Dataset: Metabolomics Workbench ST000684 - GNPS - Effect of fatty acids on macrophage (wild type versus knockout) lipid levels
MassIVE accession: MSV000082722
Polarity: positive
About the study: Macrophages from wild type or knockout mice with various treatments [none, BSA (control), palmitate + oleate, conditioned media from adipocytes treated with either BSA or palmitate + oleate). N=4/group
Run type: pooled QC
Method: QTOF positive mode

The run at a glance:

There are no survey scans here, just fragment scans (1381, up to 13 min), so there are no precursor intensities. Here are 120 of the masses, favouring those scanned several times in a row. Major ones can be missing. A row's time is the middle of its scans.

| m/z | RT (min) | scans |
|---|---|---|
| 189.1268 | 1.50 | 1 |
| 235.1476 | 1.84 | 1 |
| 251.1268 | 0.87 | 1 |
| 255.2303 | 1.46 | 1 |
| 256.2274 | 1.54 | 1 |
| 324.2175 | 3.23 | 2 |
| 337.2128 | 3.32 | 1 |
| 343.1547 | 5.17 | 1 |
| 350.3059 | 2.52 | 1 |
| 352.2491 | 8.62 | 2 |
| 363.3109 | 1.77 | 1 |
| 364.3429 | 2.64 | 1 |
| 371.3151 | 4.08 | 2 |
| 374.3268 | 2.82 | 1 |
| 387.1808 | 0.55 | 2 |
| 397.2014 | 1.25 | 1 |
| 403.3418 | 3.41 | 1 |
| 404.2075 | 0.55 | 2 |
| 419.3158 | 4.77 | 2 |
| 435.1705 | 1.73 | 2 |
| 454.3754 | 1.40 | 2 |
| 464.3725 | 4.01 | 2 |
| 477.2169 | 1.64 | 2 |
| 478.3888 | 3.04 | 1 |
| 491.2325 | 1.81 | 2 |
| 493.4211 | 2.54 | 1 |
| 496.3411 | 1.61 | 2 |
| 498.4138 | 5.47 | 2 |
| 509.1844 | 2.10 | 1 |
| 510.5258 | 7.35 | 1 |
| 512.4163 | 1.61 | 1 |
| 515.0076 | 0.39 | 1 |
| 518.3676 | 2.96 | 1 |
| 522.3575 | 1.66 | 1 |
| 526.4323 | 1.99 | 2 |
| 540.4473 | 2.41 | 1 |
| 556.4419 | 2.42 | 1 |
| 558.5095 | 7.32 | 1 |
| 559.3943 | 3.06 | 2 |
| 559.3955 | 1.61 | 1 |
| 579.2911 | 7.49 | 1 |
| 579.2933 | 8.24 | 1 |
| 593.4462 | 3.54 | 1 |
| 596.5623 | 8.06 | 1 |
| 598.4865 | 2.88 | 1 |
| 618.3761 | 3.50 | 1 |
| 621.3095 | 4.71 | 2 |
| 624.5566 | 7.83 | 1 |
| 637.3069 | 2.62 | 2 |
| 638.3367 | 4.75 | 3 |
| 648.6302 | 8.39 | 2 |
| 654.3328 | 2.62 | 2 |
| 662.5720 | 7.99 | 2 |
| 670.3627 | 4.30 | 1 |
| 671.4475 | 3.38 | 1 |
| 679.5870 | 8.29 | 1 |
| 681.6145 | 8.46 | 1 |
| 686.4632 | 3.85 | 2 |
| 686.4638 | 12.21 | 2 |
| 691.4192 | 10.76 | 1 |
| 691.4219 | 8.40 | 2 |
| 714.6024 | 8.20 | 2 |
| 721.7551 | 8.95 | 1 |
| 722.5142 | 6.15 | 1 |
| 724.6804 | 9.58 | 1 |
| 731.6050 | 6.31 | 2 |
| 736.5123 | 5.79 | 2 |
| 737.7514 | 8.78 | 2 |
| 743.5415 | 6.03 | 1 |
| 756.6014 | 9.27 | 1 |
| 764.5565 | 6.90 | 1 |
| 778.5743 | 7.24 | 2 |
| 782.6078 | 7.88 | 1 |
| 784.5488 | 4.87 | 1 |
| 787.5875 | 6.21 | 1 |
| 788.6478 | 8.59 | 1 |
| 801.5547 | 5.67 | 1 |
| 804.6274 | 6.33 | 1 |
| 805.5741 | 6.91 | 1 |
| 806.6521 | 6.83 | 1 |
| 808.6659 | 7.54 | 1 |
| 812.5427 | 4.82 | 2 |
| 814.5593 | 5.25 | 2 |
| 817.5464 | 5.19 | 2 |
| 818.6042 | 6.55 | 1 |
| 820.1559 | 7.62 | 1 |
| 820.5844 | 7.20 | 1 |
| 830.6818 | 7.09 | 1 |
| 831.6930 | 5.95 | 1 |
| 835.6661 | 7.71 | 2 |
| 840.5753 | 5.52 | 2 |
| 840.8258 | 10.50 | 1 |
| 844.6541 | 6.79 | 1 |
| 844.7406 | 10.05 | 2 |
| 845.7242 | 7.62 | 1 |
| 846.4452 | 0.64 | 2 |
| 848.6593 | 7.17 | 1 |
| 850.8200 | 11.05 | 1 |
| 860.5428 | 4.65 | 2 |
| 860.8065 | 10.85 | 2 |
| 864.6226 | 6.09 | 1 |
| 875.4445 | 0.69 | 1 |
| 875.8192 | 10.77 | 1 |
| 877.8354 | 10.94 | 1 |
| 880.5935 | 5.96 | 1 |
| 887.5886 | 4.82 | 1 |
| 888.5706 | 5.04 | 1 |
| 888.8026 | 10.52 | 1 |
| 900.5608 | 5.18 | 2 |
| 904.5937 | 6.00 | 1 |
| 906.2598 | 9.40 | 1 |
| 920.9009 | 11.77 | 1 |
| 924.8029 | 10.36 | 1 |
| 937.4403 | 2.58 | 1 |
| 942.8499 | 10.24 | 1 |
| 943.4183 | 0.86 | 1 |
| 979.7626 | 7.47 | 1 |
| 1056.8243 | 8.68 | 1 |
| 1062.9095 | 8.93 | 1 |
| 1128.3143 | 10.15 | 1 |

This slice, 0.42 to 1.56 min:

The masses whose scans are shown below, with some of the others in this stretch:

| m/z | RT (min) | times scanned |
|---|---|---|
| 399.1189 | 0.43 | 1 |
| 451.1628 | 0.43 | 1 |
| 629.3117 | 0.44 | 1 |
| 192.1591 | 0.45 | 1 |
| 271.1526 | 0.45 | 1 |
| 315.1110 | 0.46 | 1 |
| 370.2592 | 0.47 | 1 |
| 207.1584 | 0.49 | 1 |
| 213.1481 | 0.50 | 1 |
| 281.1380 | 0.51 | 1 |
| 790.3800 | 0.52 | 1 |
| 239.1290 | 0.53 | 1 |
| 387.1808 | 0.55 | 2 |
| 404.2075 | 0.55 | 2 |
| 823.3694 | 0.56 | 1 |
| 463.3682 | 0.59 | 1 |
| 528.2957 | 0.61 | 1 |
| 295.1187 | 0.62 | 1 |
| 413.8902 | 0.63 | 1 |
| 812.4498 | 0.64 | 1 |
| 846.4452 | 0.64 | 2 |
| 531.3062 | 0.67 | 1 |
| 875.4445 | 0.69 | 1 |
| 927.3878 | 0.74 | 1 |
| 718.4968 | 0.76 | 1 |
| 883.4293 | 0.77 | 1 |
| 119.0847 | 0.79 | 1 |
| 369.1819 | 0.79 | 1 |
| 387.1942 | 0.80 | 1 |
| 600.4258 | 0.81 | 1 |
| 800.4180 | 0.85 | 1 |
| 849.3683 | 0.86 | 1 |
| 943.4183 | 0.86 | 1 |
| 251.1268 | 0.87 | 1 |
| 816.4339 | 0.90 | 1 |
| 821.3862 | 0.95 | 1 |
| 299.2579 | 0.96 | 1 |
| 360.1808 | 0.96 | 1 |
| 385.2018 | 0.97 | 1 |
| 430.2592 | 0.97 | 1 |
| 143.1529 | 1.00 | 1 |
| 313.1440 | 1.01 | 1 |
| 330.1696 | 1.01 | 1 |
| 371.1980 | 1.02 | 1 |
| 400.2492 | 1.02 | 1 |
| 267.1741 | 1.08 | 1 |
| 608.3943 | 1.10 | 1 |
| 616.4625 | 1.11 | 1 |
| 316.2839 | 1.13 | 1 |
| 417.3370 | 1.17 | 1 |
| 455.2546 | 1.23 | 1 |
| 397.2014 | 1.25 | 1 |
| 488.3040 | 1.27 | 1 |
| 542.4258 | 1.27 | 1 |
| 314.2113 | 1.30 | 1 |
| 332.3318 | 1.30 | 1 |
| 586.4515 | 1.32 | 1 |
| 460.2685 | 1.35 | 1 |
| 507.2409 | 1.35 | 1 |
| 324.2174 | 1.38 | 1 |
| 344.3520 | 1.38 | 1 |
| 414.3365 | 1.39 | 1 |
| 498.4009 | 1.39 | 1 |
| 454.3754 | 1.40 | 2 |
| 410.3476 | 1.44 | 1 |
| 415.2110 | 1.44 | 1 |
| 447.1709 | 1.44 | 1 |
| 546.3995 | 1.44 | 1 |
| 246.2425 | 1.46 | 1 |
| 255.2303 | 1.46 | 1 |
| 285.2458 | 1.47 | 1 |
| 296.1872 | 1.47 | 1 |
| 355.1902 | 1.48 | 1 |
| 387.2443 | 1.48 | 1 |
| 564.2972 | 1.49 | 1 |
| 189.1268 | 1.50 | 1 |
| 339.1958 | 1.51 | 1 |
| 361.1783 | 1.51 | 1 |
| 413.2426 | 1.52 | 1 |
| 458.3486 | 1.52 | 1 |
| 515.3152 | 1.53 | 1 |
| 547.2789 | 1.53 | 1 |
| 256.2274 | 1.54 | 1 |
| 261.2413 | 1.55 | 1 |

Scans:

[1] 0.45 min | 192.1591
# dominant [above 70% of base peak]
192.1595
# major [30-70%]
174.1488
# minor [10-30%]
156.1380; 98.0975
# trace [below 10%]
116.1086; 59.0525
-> Level 2: Triisopropanolamine | C9H21NO3 | [M+H]+ | CC(O)CN(CC(C)O)CC(C)O.
Fragment ions: 156.1380 C9H18NO+ (2 H2O lost) | 174.1488 C9H20NO2+ (H2O lost) | 192.1595 precursor

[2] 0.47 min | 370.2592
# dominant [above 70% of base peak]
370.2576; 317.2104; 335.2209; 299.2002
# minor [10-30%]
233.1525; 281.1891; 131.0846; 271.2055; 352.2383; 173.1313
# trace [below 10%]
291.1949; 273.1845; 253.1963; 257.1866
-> C20H36NO5+; most likely C20H32O5 as [M+NH4]+. No structure assigned. Class: Fatty Acyls.
Fragment ions: 131.0846 C10H11+ | 173.1313 C13H17+ | 253.1963 C19H25+ | 271.2055 C19H27O+ | 273.1845 C18H25O2+ | 281.1891 C20H25O+ | 291.1949 C18H27O3+ | 299.2002 C20H27O2+ | 317.2104 C20H29O3+ (2 H2O + NH3 lost) | 335.2209 C20H31O4+ (H2O + NH3 lost) | 370.2576 precursor

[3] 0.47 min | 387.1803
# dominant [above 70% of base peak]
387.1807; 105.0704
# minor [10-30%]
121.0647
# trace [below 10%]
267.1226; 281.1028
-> C22H27O6+; most likely C22H26O6 as [M+H]+. No structure assigned.
Candidates for C22H26O6 [M+H]+, with the chance of each: Cc1ccc(C2OC3COC(c4ccc(C)cc4)OC3C(C(O)CO)O2)cc1: 51% | Cc1ccc(C2OCC(C3OC(c4ccc(C)cc4)OC3C(O)CO)O2)cc1: 5% | Cc1ccc(C2OCC(C(O)C(O)C3COC(c4ccc(C)cc4)O3)O2)cc1: 4% | none of these: 40%
Fragment ions: 105.0704 C8H9+ | 121.0647 C8H9O+ | 267.1226 C14H19O5+ (C8H8O lost) | 281.1028 C14H17O6+ (C8H10 lost) | 387.1807 precursor

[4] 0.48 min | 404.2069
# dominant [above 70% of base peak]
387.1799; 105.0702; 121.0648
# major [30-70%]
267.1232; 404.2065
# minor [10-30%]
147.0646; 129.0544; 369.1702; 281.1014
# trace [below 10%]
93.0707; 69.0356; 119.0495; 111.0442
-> Appears at about the same time as scan 3, and the two masses fit one molecule, C22H26O6, as [M+H]+ there and [M+NH4]+ here. That would make the ion C22H30NO6+.
Candidates for C22H26O6 [M+NH4]+, with the chance of each: Cc1ccc(C2OC3COC(c4ccc(C)cc4)OC3C(C(O)CO)O2)cc1: 47% | Cc1cccc(C2OC3COC(c4cccc(C)c4)OC3C(C(O)CO)O2)c1: 6% | Cc1ccccc1C1OC2COC(c3ccccc3C)OC2C(C(O)CO)O1: 5% | Cc1ccc(C2OCC(C3OC(c4ccc(C)cc4)OC3C(O)CO)O2)cc1: 4% | none of these: 38%
Fragment ions: 93.0707 C7H9+ | 105.0702 C8H9+ | 111.0442 C6H7O2+ | 119.0495 C8H7O+ | 121.0648 C8H9O+ | 129.0544 C6H9O3+ | 147.0646 C6H11O4+ | 267.1232 C14H19O5+ (C8H11NO lost) | 281.1014 C14H17O6+ (C8H13N lost) | 369.1702 C22H25O5+ (H2O + NH3 lost) | 387.1799 C22H27O6+ (NH3 lost) | 404.2065 precursor

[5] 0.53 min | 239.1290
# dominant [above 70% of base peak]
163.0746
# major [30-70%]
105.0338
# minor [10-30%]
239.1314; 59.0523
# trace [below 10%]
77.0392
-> C13H19O4+; most likely C13H18O4 as [M+H]+. No structure assigned. Class: Benzene and substituted derivatives.
Fragment ions: 77.0392 C6H5+ (C7H14O4 lost) | 105.0338 C7H5O+ (C6H14O3 lost) | 163.0746 C10H11O2+ (C3H8O2 lost)

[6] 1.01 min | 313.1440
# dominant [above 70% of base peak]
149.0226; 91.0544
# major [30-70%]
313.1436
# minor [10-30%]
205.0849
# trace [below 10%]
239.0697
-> Composition C19H21O4+; not identified further. Class: Benzene and substituted derivatives.
Fragment ions: 91.0544 C7H7+ | 149.0226 C8H5O3+ (C11H16O lost) | 205.0849 C12H13O3+ (C7H8O lost) | 239.0697 C15H11O3+ (C4H10O lost) | 313.1436 precursor

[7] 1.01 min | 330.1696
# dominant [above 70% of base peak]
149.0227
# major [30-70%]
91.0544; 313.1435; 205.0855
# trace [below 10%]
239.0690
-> [M+NH4]+ of C19H20O4: Benzyl butyl phthalate, CCCCOC(=O)c1ccccc1C(=O)OCc1ccccc1, or an isomer much like it. Class: Benzene and substituted derivatives.
Fragment ions: 91.0544 C7H7+ | 149.0227 C8H5O3+ (C11H19NO lost) | 205.0855 C12H13O3+ (C7H11NO lost) | 313.1435 C19H21O4+ (NH3 lost)

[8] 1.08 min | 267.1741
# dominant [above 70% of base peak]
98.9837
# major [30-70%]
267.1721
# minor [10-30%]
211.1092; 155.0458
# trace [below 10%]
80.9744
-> Best structure, with high confidence: Tributyl phosphate, CCCCOP(=O)(OCCCC)OCCCC (C12H27O4P, [M+H]+). Class: Organic phosphoric acids and derivatives.
Candidates for C12H27O4P [M+H]+, with the chance of each: Tributyl phosphate, CCCCOP(=O)(OCCCC)OCCCC: 91% | none of these: 9%
Fragment ions: 80.9744 H2O3P+ (C12H26O lost) | 98.9837 H4O4P+ (C12H24 lost) | 155.0458 C4H12O4P+ (C8H16 lost) | 211.1092 C8H20O4P+ (piece *OP(=O)(OCCCC)OCCCC) | 267.1721 precursor

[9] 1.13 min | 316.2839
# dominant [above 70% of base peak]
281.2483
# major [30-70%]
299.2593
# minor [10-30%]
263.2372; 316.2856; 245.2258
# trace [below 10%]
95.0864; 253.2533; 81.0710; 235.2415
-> C18H38NO3+; most likely C18H34O3 as [M+NH4]+. No structure assigned. Class: Fatty Acyls.
Candidates for C18H34O3 [M+NH4]+, with the chance of each: 10-Oxooctadecanoic acid, CCCCCCCCC(=O)CCCCCCCCC(=O)O: 19% | FA 18:1+1O, CCCCCCCCC1OC1CCCCCCCC(=O)O: 13% | 9-Oxooctadecanoic acid, CCCCCCCCCC(=O)CCCCCCCC(=O)O: 10% | 8-oxo-octadecanoic acid, CCCCCCCCCCC(=O)CCCCCCC(=O)O: 3% | 12-Oxooctadecanoic acid, CCCCCCC(=O)CCCCCCCCCCC(=O)O: 3% | none of these: 52%
Fragment ions: 95.0864 C7H11+ | 235.2415 C17H31+ | 245.2258 C18H29+ | 253.2533 C17H33O+ (CH5NO2 lost) | 263.2372 C18H31O+ (2 H2O + NH3 lost) | 281.2483 C18H33O2+ (H2O + NH3 lost) | 299.2593 C18H35O3+ (NH3 lost) | 316.2856 precursor

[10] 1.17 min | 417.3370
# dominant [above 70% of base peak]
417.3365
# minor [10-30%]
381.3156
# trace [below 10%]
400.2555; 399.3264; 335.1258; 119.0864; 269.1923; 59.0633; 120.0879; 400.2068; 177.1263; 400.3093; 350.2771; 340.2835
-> Composition C27H45O3+; not identified further. Class: Steroids and steroid derivatives.
Candidates for C27H44O3 [M+H]+, with the chance of each: CC(C)C(O)CCC(C)C1CC(=O)C2=C3CCC4CC(O)CCC4(C)C3CCC21C: 17% | CC(C)CCCC(C)(O)C1CCC2C3CCC4=CC(=O)CCC4(C)C3C(O)CC21C: 11% | 2,22,25-trideoxyecdysone, CC(C)CCCC(C)C1CCC2(O)C3=CC(=O)C4CC(O)CCC4(C)C3CCC12C: 5% | 7-keto-25-hydroxycholesterol, CC(CCCC(C)(C)O)C1CCC2C3C(=O)C=C4CC(O)CCC4(C)C3CCC12C: 4% | 3beta,26-dihydroxycholest-5-en-7-one, CC(CO)CCCC(C)C1CCC2C3C(=O)C=C4CC(O)CCC4(C)C3CCC12C: 3% | none of these: 60%
Fragment ions: 119.0864 C9H11+ | 177.1263 C12H17O+ | 381.3156 C27H41O+ (2 H2O lost) | 399.3264 C27H43O2+ (H2O lost) | 417.3365 precursor

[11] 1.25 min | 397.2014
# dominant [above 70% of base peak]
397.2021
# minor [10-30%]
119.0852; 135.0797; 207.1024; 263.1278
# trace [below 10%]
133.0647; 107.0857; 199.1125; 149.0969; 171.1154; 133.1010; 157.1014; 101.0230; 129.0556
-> Best ion formula, uncertain: C24H29O5+.
Candidates for C24H30O6 [M+H-H2O]+, with the chance of each: Dimethyldibenzylidene sorbitol, Cc1ccc(C2OC3COC(c4ccc(C)c(C)c4)OC3C(C(O)CO)O2)cc1C: 10% | Cc1cc(C)cc(C2OC3COC(c4cc(C)cc(C)c4)OC3C(C(O)CO)O2)c1: 3% | none of these: 87%
Fragment ions: 101.0230 C4H5O3+ | 107.0857 C8H11+ | 119.0852 C9H11+ | 129.0556 C6H9O3+ | 133.0647 C9H9O+ | 133.1010 C10H13+ | 135.0797 C9H11O+ | 149.0969 C10H13O+ | 157.1014 C12H13+ | 199.1125 C14H15O+ (C10H14O4 lost) | 207.1024 C12H15O3+ (C12H14O2 lost) | 263.1278 C15H19O4+ (C9H10O lost) | 397.2021 precursor

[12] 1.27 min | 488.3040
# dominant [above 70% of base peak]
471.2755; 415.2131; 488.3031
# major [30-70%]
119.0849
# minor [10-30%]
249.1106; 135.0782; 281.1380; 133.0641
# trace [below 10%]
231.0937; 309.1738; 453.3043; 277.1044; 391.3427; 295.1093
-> Best ion formula, uncertain: C28H42NO6+.
Fragment ions: 119.0849 C9H11+ | 133.0641 C9H9O+ | 249.1106 C14H17O4+ | 281.1380 C15H21O5+ | 415.2131 C24H31O6+ (C4H11N lost) | 471.2755 C28H39O6+ (NH3 lost) | 488.3031 precursor

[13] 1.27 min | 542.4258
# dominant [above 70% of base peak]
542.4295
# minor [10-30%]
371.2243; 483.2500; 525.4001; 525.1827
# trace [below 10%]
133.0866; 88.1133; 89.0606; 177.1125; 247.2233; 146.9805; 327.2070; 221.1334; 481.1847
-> Mass differences fit NH3 to 525.4001. Small ions: 133.0866 C6H13O3+, 89.0606 C4H9O2+. Commonly read as 133.0866 (polyethylene glycol unit), 89.0606 (polyethylene glycol unit), though other structures fit. No formula scored well. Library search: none.

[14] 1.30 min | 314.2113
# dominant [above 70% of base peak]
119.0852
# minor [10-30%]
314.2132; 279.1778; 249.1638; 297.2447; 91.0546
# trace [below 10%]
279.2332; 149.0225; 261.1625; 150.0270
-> C20H28NO2+; most likely C20H24O2 as [M+NH4]+. No structure assigned.
Fragment ions: 91.0546 C7H7+ | 119.0852 C9H11+ (C11H17NO2 lost) | 249.1638 C19H21+ | 261.1625 C20H21+ (2 H2O + NH3 lost) | 314.2132 precursor

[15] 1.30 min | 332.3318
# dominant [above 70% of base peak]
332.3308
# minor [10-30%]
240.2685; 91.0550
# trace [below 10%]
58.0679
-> [M]+ of C23H42N: Benzyl-dimethyl-tetradecylammonium, CCCCCCCCCCCCCC[N+](C)(C)Cc1ccccc1, or an isomer much like it. Class: Benzene and substituted derivatives.
Fragment ions: 91.0550 C7H7+ | 240.2685 C16H34N+ (C7H8 lost) | 332.3308 precursor

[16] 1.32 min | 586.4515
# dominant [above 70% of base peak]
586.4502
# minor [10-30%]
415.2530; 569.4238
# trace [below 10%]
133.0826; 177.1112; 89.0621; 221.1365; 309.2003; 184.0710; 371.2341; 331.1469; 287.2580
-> Tentatively CCCCCCCCCCCOCCOCCOCCOCCOCCOCCOCCOCCOCCO or a related isomer (C29H60O10, [M+NH4]+). Class: Organooxygen compounds.
Candidates for C29H60O10 [M+NH4]+, with the chance of each: CCCCCCCCCCCOCCOCCOCCOCCOCCOCCOCCOCCOCCO: 24% | CCCCCCCCCC(C)OCCOCCOCCOCCOCCOCCOCCOCCOCCO (in silico): 5% | none of these: 71%
Fragment ions: 177.1112 C8H17O4+ | 287.2580 C17H35O3+ | 415.2530 C18H39O10+ (C11H25N lost) | 569.4238 C29H61O10+ (NH3 lost) | 586.4502 precursor

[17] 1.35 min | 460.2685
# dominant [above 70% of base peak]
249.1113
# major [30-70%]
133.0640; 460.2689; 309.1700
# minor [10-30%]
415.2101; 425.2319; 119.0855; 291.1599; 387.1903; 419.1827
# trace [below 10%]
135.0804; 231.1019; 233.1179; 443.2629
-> C26H38NO6+; most likely C26H34O6 as [M+NH4]+. No structure assigned.
Fragment ions: 119.0855 C9H11+ | 133.0640 C9H9O+ | 135.0804 C9H11O+ | 231.1019 C14H15O3+ | 233.1179 C14H17O3+ | 249.1113 C14H17O4+ | 291.1599 C17H23O4+ (C9H15NO2 lost) | 309.1700 C17H25O5+ (C9H13NO lost) | 415.2101 C24H31O6+ (C2H7N lost) | 425.2319 C26H33O5+ (H2O + NH3 lost) | 460.2689 precursor

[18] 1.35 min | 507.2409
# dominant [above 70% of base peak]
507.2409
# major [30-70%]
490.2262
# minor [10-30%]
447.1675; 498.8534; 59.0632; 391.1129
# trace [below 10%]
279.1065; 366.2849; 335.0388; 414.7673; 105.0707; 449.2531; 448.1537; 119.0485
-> Small ions: 105.0707 C8H9+. No formula scored well. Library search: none.

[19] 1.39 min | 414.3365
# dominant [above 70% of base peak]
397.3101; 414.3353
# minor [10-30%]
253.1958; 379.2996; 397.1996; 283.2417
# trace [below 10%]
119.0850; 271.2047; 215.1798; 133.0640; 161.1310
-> Composition C27H44NO2+; not identified further.
Fragment ions: 119.0850 C9H11+ | 133.0640 C9H9O+ | 215.1798 C16H23+ (C11H21NO2 lost) | 253.1958 C19H25+ (C8H19NO2 lost) | 271.2047 C19H27O+ (C8H17NO lost) | 283.2417 C21H31+ (C6H13NO2 lost) | 379.2996 C27H39O+ (H2O + NH3 lost) | 397.3101 C27H41O2+ (NH3 lost) | 414.3353 precursor

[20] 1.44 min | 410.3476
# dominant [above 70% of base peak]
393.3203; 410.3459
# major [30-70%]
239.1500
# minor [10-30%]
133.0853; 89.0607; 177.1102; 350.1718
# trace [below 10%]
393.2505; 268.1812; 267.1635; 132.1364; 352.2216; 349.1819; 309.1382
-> Mass differences fit NH3 to 393.3203. Small ions: 89.0607 C4H9O2+. No formula scored well. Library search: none.

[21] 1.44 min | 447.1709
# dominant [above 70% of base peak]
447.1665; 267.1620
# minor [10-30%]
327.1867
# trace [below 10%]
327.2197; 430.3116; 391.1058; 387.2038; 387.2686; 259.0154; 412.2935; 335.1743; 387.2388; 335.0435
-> Ranked ion formulas (unconfirmed): C21H27N4O5S+, score 0.08. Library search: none.

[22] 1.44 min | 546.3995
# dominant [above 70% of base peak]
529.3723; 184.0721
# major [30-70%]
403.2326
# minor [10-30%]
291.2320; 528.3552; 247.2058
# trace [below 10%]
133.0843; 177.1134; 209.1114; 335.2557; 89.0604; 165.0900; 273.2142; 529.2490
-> Mass differences fit NH3 to 529.3723. Small ions: 89.0604 C4H9O2+. No formula scored well. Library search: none.

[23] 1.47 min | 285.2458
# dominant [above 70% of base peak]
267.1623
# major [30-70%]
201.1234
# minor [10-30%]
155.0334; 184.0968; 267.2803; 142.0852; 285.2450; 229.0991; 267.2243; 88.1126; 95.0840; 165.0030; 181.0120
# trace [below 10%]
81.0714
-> No formula scored well. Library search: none.

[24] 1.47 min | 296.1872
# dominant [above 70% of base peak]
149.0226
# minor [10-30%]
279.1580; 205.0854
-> Likely Dibutyl phthalate, CCCCOC(=O)c1ccccc1C(=O)OCCCC or a close isomer (C16H22O4, [M+NH4]+). Class: Benzene and substituted derivatives.
Candidates for C16H22O4 [M+NH4]+, with the chance of each: Dibutyl phthalate, CCCCOC(=O)c1ccccc1C(=O)OCCCC: 45% | Diisobutyl phthalate, CC(C)COC(=O)c1ccccc1C(=O)OCC(C)C: 3% | none of these: 52%
Fragment ions: 149.0226 C8H5O3+ | 279.1580 C16H23O4+ (NH3 lost)

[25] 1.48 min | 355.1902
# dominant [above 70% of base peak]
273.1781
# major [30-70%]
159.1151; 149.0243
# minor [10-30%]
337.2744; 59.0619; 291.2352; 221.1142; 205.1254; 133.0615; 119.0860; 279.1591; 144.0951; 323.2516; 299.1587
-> Small ions: 119.0860 C9H11+. No formula scored well. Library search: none.

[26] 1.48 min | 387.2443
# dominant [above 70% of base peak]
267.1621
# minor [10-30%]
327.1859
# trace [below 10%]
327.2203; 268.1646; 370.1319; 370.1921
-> Ranked ion formulas (unconfirmed): C26H31N2O+, score 0.61. If right, neutral C26H30N2O, [M+H]+. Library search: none.

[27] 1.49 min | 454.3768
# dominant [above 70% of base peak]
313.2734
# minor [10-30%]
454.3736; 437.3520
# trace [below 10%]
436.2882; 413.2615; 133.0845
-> Best ion formula, uncertain: C23H52NO7+. The call may need more than this one scan.

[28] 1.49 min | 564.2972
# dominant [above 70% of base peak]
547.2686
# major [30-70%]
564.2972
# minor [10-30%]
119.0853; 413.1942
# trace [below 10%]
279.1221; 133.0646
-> Best ion formula, uncertain: C33H42NO7+.
Fragment ions: 119.0853 C9H11+ | 133.0646 C9H9O+ | 279.1221 C15H19O5+ | 413.1942 C24H29O6+ (C9H13NO lost) | 547.2686 C33H39O7+ (NH3 lost) | 564.2972 precursor

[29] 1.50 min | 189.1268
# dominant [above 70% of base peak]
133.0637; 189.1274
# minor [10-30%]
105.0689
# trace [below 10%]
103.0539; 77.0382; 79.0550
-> Composition C13H17O+; not identified further.
Candidates for C13H16O [M+H]+, with the chance of each: 1-(4-ethylphenyl)-3-methylbut-2-en-1-one, CCc1ccc(C(=O)C=C(C)C)cc1: 12% | none of these: 88%
Fragment ions: 77.0382 C6H5+ (C7H12O lost) | 79.0550 C6H7+ (C7H10O lost) | 103.0539 C8H7+ (C5H10O lost) | 105.0689 C8H9+ (C5H8O lost) | 133.0637 C9H9O+ (C4H8 lost) | 189.1274 precursor

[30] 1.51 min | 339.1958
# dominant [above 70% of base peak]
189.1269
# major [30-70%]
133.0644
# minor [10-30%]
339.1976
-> Composition C22H27O3+; not identified further.
Fragment ions: 133.0644 C9H9O+ | 189.1269 C13H17O+ (C9H10O2 lost) | 339.1976 precursor

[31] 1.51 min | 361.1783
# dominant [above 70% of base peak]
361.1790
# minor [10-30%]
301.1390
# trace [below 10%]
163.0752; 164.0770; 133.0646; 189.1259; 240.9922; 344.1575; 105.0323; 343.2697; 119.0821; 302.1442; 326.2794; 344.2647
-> Composition C22H26NaO3+; not identified further. Another ion of the same compound would help confirm this.

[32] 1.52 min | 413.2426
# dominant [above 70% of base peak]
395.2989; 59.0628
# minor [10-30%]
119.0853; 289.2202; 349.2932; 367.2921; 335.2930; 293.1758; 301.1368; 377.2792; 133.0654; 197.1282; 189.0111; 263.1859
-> Best ion formula, uncertain: C24H33N2O4+. Another ion of the same compound would help confirm this.

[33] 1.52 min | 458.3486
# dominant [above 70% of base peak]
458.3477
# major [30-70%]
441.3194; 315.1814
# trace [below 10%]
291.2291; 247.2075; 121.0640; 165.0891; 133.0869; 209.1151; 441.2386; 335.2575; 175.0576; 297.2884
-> Mass differences fit NH3 to 441.3194. No formula scored well. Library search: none.

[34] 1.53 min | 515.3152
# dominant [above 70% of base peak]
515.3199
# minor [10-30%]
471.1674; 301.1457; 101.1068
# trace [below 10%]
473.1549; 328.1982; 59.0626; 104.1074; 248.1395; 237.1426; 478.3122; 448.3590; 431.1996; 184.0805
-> Small ions: 104.1074 C5H14NO+, 101.1068 C5H13N2+. Commonly read as 104.1074 (choline), though other structures fit. No formula scored well. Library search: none.

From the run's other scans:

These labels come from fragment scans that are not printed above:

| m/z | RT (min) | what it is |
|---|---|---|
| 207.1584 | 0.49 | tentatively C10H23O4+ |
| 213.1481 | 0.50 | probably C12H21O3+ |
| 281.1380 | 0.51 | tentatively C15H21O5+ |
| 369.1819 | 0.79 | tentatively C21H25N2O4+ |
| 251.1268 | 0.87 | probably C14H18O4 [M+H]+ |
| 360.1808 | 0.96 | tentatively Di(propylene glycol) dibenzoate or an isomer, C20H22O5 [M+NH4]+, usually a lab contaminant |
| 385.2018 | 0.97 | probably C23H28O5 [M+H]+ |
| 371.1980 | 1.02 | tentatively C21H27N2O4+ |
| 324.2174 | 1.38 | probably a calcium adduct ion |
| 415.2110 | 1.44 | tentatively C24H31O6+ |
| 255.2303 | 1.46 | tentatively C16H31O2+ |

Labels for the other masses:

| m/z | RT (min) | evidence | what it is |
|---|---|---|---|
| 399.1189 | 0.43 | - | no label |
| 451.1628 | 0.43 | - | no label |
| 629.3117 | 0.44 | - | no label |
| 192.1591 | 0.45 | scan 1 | putatively Triisopropanolamine, C9H21NO3 [M+H]+, usually a lab contaminant |
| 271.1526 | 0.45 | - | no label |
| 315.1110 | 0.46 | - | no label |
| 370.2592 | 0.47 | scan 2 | probably C20H32O5 [M+NH4]+ |
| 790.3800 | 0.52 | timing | probably [2M+NH4]+ of the molecule that gives 387.1808 (C22H26O6) |
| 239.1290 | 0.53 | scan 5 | probably C13H18O4 [M+H]+ |
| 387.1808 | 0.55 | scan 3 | probably C22H26O6 [M+H]+ |
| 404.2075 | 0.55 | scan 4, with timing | probably [M+NH4]+ of the molecule that gives 387.1808 (C22H26O6) |
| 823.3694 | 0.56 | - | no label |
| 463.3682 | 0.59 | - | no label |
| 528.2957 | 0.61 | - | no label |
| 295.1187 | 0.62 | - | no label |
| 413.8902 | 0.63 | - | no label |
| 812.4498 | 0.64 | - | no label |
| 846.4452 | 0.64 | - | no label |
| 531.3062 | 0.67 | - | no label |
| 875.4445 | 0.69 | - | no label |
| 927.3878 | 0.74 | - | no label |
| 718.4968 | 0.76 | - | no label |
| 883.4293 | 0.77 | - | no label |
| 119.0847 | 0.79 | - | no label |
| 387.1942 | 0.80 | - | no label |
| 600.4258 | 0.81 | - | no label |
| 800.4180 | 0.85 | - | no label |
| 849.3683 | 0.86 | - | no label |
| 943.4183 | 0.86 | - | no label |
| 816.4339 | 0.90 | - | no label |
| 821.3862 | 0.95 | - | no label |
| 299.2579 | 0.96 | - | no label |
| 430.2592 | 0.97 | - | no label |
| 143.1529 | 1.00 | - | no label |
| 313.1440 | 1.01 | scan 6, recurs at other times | C19H21O4+ (perhaps background, or a peak's tail) |
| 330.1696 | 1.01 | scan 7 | Benzyl butyl phthalate or an isomer, C19H20O4 [M+NH4]+, usually a lab contaminant |
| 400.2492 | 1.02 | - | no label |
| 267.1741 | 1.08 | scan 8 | Tributyl phosphate, C12H27O4P [M+H]+, usually a lab contaminant |
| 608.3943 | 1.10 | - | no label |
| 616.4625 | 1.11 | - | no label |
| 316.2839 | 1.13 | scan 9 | probably C18H34O3 [M+NH4]+ |
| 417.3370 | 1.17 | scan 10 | C27H45O3+ |
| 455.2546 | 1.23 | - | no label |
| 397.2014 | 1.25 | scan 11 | tentatively C24H29O5+ |
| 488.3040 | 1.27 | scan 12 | tentatively C28H42NO6+ |
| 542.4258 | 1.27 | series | likely a PEG-type polymer or detergent, one of a series 44.026 Da apart in neutral mass |
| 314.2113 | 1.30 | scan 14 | probably C20H24O2 [M+NH4]+ |
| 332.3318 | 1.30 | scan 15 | Benzyl-dimethyl-tetradecylammonium or an isomer, C23H42N [M]+, usually a lab contaminant |
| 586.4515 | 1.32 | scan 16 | tentatively CCCCCCCCCCCOCCOCCOCCOCCOCCOCCOCCOCCOCCO or an isomer, C29H60O10 [M+NH4]+, usually a lab contaminant |
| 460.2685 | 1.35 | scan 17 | probably C26H34O6 [M+NH4]+ |
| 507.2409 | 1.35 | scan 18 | no label |
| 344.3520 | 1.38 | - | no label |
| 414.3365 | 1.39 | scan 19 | C27H44NO2+ |
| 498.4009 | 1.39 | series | likely a PEG-type polymer or detergent, one of a series 44.026 Da apart in neutral mass |
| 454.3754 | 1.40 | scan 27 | tentatively C23H52NO7+, in a PEG-type series, so probably a contaminant |
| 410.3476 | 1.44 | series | likely a PEG-type polymer or detergent, one of a series 44.026 Da apart in neutral mass |
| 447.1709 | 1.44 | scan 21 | no label |
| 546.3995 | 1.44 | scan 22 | no label |
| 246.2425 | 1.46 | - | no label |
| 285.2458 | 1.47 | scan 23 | no label |
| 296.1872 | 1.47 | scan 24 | likely Dibutyl phthalate or an isomer, C16H22O4 [M+NH4]+, usually a lab contaminant |
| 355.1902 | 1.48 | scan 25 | no label |
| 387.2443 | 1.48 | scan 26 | no label |
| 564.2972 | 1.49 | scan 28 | tentatively C33H42NO7+ |
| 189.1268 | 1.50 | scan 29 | C13H17O+ |
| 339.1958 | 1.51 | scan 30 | C22H27O3+ |
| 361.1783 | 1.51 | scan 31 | probably C22H26NaO3+ |
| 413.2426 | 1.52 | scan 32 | tentatively C24H33N2O4+ |
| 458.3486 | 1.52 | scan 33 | no label |
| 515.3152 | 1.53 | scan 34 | no label |
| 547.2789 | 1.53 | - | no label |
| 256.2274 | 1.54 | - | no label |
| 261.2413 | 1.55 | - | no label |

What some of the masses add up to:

- At 0.55 min, 3 masses probably come from one molecule, C22H26O6: 387.1808 [M+H]+, 404.2075 [M+NH4]+ and 790.3800 [2M+NH4]+.